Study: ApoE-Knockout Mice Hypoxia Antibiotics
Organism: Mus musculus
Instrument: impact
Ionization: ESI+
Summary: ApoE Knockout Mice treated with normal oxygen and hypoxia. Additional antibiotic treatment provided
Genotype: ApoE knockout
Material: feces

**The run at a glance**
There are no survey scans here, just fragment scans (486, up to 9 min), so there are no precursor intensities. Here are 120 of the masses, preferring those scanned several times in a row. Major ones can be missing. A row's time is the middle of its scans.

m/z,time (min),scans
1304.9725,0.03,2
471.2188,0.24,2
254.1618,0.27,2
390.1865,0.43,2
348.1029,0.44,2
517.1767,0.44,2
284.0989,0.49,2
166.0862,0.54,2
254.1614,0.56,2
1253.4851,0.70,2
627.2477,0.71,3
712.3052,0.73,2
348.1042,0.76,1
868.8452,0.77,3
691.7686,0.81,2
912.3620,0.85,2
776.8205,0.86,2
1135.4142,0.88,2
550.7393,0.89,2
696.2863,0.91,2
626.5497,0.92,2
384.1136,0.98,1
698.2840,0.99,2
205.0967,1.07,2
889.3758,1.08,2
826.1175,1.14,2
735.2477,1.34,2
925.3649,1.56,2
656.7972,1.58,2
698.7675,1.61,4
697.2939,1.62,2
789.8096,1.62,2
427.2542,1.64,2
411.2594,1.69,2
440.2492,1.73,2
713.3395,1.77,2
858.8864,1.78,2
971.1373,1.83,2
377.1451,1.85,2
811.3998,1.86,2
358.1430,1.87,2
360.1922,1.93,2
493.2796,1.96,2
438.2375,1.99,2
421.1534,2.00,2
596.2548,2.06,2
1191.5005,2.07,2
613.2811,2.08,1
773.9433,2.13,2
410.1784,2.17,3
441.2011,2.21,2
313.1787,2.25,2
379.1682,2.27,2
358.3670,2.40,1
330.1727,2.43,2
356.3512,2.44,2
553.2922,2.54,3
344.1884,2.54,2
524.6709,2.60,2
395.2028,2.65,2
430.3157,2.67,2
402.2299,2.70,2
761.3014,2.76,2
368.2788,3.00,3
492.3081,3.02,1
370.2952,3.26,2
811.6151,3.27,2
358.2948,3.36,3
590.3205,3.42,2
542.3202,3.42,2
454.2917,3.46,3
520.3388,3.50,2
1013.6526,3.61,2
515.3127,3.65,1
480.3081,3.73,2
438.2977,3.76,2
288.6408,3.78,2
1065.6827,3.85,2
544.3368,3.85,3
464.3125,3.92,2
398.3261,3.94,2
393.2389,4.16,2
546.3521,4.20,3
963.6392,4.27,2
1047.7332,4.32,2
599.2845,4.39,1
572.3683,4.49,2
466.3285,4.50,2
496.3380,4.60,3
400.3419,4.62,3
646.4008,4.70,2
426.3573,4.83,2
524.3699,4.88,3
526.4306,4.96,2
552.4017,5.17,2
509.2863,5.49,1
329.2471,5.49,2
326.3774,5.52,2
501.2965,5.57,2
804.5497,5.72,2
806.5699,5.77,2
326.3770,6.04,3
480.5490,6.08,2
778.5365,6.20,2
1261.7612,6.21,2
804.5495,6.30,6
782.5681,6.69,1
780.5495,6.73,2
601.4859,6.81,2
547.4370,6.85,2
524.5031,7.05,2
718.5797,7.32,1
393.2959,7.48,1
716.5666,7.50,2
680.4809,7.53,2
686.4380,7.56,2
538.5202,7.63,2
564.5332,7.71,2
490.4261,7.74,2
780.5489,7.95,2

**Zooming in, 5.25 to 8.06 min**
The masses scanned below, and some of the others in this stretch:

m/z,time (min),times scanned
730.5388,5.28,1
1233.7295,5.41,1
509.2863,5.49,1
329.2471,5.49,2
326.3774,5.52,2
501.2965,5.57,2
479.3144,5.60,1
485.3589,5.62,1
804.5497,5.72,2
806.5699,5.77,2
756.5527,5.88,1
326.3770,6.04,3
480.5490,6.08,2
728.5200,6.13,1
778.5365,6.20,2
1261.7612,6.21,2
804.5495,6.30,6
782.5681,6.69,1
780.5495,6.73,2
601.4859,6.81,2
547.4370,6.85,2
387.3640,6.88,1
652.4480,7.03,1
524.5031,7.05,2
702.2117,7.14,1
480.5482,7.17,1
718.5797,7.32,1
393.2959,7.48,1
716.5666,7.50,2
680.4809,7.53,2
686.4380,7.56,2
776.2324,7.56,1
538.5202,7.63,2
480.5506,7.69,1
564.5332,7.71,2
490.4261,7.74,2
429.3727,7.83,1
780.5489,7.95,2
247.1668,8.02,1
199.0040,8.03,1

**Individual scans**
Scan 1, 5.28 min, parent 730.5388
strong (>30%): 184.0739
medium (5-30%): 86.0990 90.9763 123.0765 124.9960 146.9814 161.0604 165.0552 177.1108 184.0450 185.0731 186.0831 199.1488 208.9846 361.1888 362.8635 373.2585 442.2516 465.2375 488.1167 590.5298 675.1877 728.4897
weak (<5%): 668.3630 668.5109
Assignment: Ion C40H77NO8P+, likely [M+H]+ of C40H76NO8P; structure open. Confidence 0.96. Class: Glycerophospholipids.
Peak formulas, by exact mass: 165.0552 C9H9O3+; 184.0739 C5H15NO4P+; 208.9846 C5H6O7P+

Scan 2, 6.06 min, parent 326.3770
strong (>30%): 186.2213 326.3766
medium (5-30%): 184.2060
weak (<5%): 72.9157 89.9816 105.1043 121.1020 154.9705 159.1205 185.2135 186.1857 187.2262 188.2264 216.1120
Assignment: Likely Didecyl-dimethylammonium, CCCCCCCCCC[N+](C)(C)CCCCCCCCCC or a close isomer (C22H48N, [M]+). Confidence 0.82. Class: Organonitrogen compounds.
Peak formulas, by exact mass: 184.2060 C12H26N+; 186.2213 C12H28N+; 326.3766 C22H48N+ (precursor)
Candidates for C22H48N [M]+, with the chance of each: Didecyl-dimethylammonium, CCCCCCCCCC[N+](C)(C)CCCCCCCCCC, p=45%; other, p=55%

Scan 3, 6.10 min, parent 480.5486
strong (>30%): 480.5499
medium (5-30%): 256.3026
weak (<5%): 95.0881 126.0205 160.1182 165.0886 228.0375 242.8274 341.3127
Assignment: Tentative composition C33H70N+. A better scan would help confirm this.

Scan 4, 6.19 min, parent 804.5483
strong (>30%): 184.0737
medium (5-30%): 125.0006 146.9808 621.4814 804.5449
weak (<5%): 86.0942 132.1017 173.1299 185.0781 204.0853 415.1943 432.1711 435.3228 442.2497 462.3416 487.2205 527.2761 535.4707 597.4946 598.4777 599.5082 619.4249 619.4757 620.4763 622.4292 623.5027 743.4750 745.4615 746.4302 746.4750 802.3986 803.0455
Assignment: Probably PC 38:7, C46H78NO8P, as [M+H]+. Confidence 0.90.
Peak formulas, by exact mass: 132.1017 C6H14NO2+; 184.0737 C5H15NO4P+; 435.3228 C23H48O5P+; 598.4777 C31H69NO7P+; 804.5449 C46H79NO8P+ (precursor)

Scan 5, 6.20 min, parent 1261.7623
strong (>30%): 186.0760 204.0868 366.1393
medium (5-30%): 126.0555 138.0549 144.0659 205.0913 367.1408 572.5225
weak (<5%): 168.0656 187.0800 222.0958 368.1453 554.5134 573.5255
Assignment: By mass alone: 144.0659 C6H10NO3+, 138.0549 C7H8NO2+. No confident formula. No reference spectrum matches.

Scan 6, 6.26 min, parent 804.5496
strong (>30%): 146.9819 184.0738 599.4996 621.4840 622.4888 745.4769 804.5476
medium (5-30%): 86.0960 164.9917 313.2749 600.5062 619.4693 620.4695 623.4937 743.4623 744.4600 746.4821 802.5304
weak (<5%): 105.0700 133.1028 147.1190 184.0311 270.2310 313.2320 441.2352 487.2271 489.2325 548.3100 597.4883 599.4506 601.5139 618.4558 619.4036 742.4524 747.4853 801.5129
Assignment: Tentatively the lipid PC 36:4 (C44H80NO8P, [M+Na]+). Confidence 0.59.
Peak formulas, by exact mass: 86.0960 C5H12N+; 146.9819 C2H5NaO4P+; 164.9917 C2H7NaO5P+; 313.2749 C22H35N+•; 600.5062 C33H72NNaO4P+; 745.4769 C41H71NaO8P+ loss of C3H9N; 804.5476 C44H80NNaO8P+ (precursor)

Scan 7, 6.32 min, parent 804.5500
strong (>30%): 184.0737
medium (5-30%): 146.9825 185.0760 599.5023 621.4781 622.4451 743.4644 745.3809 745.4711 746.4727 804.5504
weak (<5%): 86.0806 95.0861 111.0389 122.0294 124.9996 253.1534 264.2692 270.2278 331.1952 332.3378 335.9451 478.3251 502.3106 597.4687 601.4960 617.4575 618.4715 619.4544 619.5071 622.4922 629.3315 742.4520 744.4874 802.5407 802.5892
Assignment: Probably PC 38:7, C46H78NO8P, as [M+H]+. Confidence 0.89.
Peak formulas, by exact mass: 124.9996 C2H6O4P+; 184.0737 C5H15NO4P+; 599.5023 C39H67O4+; 746.4727 C42H69NO8P+ loss of C4H10; 804.5504 C46H79NO8P+ (precursor)

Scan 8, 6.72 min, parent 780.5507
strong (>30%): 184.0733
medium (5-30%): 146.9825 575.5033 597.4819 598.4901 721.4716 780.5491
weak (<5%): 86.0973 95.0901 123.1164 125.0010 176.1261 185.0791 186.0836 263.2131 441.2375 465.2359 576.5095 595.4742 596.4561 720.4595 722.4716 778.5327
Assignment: Tentative composition C42H80NNaO8P+. Confidence 0.62. Class: Glycerophospholipids.
Peak formulas, by exact mass: 146.9825 C2H5NaO4P+; 575.5033 C37H67O4+; 598.4901 C33H70NNaO4P+; 722.4716 C38H70NNaO8P+ loss of C4H10; 780.5491 C42H80NNaO8P+ (precursor)

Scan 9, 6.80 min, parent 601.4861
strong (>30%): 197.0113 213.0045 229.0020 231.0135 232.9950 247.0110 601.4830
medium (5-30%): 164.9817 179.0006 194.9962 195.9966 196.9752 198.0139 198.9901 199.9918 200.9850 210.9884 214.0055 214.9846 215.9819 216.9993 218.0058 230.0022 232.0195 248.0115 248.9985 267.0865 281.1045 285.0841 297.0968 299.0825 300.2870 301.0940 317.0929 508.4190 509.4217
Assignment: No confident formula. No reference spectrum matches.

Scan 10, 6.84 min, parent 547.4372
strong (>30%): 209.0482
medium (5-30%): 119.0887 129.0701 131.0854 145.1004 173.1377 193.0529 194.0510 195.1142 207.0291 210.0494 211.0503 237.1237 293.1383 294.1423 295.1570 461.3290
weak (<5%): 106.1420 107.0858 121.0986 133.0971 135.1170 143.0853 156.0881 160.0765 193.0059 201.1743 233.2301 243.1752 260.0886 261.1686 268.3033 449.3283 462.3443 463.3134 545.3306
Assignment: By mass alone: 145.1004 C11H13+, 131.0854 C10H11+, 129.0701 C10H9+. No confident formula. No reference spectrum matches.

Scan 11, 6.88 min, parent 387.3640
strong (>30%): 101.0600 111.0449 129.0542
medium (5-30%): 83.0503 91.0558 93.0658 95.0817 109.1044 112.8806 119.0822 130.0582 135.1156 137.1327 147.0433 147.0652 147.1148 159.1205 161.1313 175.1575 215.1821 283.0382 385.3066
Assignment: By mass alone: 137.1327 C10H17+, 129.0542 C6H9O3+, 101.0600 C5H9O2+. No confident formula. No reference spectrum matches.

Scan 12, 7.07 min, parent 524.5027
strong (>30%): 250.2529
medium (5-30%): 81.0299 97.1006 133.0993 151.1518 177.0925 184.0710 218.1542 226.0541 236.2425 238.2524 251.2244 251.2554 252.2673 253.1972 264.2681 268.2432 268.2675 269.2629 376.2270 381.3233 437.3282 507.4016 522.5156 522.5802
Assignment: Tentatively the lipid Cer 33:1;O2 (C33H65NO3, [M+H]+). Confidence 0.61.
Peak formulas, by exact mass: 97.1006 C7H13+; 238.2524 C16H32N+; 250.2529 C17H32N+; 252.2673 C17H34N+; 264.2681 C18H34N+

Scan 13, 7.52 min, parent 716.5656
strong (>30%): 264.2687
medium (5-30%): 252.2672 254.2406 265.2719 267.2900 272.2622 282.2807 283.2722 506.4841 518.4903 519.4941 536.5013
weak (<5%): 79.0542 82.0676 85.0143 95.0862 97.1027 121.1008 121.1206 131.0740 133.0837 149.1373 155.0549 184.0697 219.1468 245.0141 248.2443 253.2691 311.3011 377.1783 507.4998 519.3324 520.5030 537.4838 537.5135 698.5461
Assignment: Probably HexCer 34:1;O3, C40H77NO9, as [M+H]+. A better scan would help confirm this. Confidence 0.71.
Peak formulas, by exact mass: 79.0542 C6H7+; 95.0862 C7H11+; 252.2672 C17H34N+; 264.2687 C18H34N+; 506.4841 C37H62+•; 518.4903 C34H64NO2+; 536.5013 C34H66NO3+

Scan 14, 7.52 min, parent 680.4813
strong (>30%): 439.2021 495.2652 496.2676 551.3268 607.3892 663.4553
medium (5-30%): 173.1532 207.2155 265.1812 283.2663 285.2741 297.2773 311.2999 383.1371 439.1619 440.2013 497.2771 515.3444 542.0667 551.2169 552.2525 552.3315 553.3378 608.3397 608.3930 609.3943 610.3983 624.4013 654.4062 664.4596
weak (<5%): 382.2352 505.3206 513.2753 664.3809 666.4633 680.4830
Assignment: [M+NH4]+ of C42H63O4P; best candidate, uncertain: Tris(2,4-di-tert-butylphenyl)phosphate, CC(C)(C)c1ccc(OP(=O)(Oc2ccc(C(C)(C)C)cc2C(C)(C)C)Oc2ccc(C(C)(C)C)cc2C(C)(C)C)c(C(C)(C)C)c1. Confidence 0.60. Class: Organic phosphoric acids and derivatives.
Peak formulas, by exact mass: 439.2021 C26H32O4P+; 495.2652 C30H40O4P+; 551.3268 C34H48O4P+; 607.3892 C38H56O4P+ loss of C4H11N; 680.4830 C42H67NO4P+ (precursor)
Candidates for C42H63O4P [M+NH4]+, with the chance of each: Tris(2,4-di-tert-butylphenyl)phosphate, CC(C)(C)c1ccc(OP(=O)(Oc2ccc(C(C)(C)C)cc2C(C)(C)C)Oc2ccc(C(C)(C)C)cc2C(C)(C)C)c(C(C)(C)C)c1, p=60%; other, p=40%

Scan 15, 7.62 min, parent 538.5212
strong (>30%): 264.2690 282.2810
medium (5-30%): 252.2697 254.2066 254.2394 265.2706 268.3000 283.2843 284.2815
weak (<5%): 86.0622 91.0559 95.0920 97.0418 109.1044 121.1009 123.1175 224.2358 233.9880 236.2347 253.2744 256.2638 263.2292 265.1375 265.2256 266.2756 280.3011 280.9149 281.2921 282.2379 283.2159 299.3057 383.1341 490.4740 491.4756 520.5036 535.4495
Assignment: Tentatively the lipid Cer 34:1;O2 (C34H67NO3, [M+H]+). A better scan would help confirm this. Confidence 0.51.
Peak formulas, by exact mass: 256.2638 C16H34NO+; 264.2690 C18H34N+; 268.3000 C18H38N+

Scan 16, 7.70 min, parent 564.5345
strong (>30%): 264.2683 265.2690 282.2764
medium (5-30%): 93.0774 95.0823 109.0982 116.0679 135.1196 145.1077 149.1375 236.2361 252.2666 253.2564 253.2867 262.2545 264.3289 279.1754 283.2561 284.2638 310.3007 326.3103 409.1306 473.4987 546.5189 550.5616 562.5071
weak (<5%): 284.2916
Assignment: Ion C36H70NO3+, likely [M+H]+ of C36H69NO3; structure open.

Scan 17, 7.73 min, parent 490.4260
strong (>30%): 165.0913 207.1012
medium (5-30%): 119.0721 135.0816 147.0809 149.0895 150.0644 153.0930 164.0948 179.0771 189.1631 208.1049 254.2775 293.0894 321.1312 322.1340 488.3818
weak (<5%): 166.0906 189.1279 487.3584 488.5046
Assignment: Ion C31H56NO3+, likely [M+NH4]+ of C31H52O3; structure open. Confidence 0.74. Class: Prenol lipids. A better scan would help confirm this.
Peak formulas, by exact mass: 147.0809 C10H11O+; 165.0913 C10H13O2+; 189.1279 C13H17O+; 189.1631 C14H21+; 207.1012 C12H15O3+
Candidates for C31H52O3 [M+NH4]+, with the chance of each: alpha-TOCHOPHERYL ACETATE, CC(=O)Oc1c(C)c(C)c2c(c1C)CCC(C)(CCCC(C)CCCC(C)CCCC(C)C)O2, p=27%; CCC(C)CCCC(C)CCCC(C)CCC1(C)CCc2c(C)c(OC(C)=O)c(C)c(C)c2O1, p=3%; CC(=O)Oc1c(C)c(C)c2c(c1C)CCC(C)(CCCCC(C)CCCC(C)CCC(C)C)O2, p=3%; other, p=67%

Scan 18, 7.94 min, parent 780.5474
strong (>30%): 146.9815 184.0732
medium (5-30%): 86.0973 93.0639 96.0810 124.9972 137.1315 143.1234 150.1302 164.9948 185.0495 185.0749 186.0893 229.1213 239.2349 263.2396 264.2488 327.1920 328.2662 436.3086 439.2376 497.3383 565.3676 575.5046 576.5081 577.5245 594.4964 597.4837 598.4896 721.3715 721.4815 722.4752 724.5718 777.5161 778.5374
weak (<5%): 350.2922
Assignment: Tentative composition C42H80NNaO8P+. Confidence 0.62. Class: Glycerophospholipids.
Peak formulas, by exact mass: 96.0810 C6H10N+; 137.1315 C10H17+; 146.9815 C2H5NaO4P+; 229.1213 C15H17O2+; 497.3383 C28H50O5P+; 594.4964 C34H70NNaO3P+; 598.4896 C37H67NaO4+•

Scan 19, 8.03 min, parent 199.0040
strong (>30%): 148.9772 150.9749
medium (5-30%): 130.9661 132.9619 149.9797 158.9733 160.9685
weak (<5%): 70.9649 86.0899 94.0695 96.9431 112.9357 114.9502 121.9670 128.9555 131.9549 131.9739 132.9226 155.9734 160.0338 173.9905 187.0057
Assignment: Likely inorganic or metal-containing ion. Confidence 0.80.

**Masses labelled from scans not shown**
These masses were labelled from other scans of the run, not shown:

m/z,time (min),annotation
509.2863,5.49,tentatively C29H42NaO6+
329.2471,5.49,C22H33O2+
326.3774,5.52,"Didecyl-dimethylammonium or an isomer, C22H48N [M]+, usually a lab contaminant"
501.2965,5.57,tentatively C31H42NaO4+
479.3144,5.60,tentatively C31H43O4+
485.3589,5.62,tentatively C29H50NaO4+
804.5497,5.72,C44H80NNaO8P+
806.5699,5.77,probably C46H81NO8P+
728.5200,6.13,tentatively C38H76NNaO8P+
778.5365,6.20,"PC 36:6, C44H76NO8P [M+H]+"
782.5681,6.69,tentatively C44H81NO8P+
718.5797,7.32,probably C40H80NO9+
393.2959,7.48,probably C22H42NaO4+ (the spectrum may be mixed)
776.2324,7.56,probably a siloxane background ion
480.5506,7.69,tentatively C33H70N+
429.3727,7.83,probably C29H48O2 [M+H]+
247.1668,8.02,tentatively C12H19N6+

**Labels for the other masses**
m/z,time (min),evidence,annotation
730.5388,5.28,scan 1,probably C40H76NO8P [M+H]+
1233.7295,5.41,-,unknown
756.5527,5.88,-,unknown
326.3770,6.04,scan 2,"likely Didecyl-dimethylammonium or an isomer, C22H48N [M]+, usually a lab contaminant"
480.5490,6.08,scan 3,tentatively C33H70N+
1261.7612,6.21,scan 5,unknown
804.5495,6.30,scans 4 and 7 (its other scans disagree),"likely PC 38:7, C46H78NO8P [M+H]+"
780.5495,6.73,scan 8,tentatively C42H80NNaO8P+
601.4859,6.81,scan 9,unknown
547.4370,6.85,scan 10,unknown
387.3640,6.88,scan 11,unknown
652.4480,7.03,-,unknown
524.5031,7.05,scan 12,"tentatively Cer 33:1;O2, C33H65NO3 [M+H]+"
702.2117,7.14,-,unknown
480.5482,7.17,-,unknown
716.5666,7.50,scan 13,"likely HexCer 34:1;O3, C40H77NO9 [M+H]+"
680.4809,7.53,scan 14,"tentatively Tris(2,4-di-tert-butylphenyl)phosphate, C42H63O4P [M+NH4]+, usually a lab contaminant"
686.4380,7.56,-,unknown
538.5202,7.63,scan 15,"tentatively Cer 34:1;O2, C34H67NO3 [M+H]+"
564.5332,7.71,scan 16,probably C36H69NO3 [M+H]+
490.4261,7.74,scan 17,probably C31H52O3 [M+NH4]+
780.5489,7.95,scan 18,tentatively C42H80NNaO8P+
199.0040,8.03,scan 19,probably an inorganic or metal-containing ion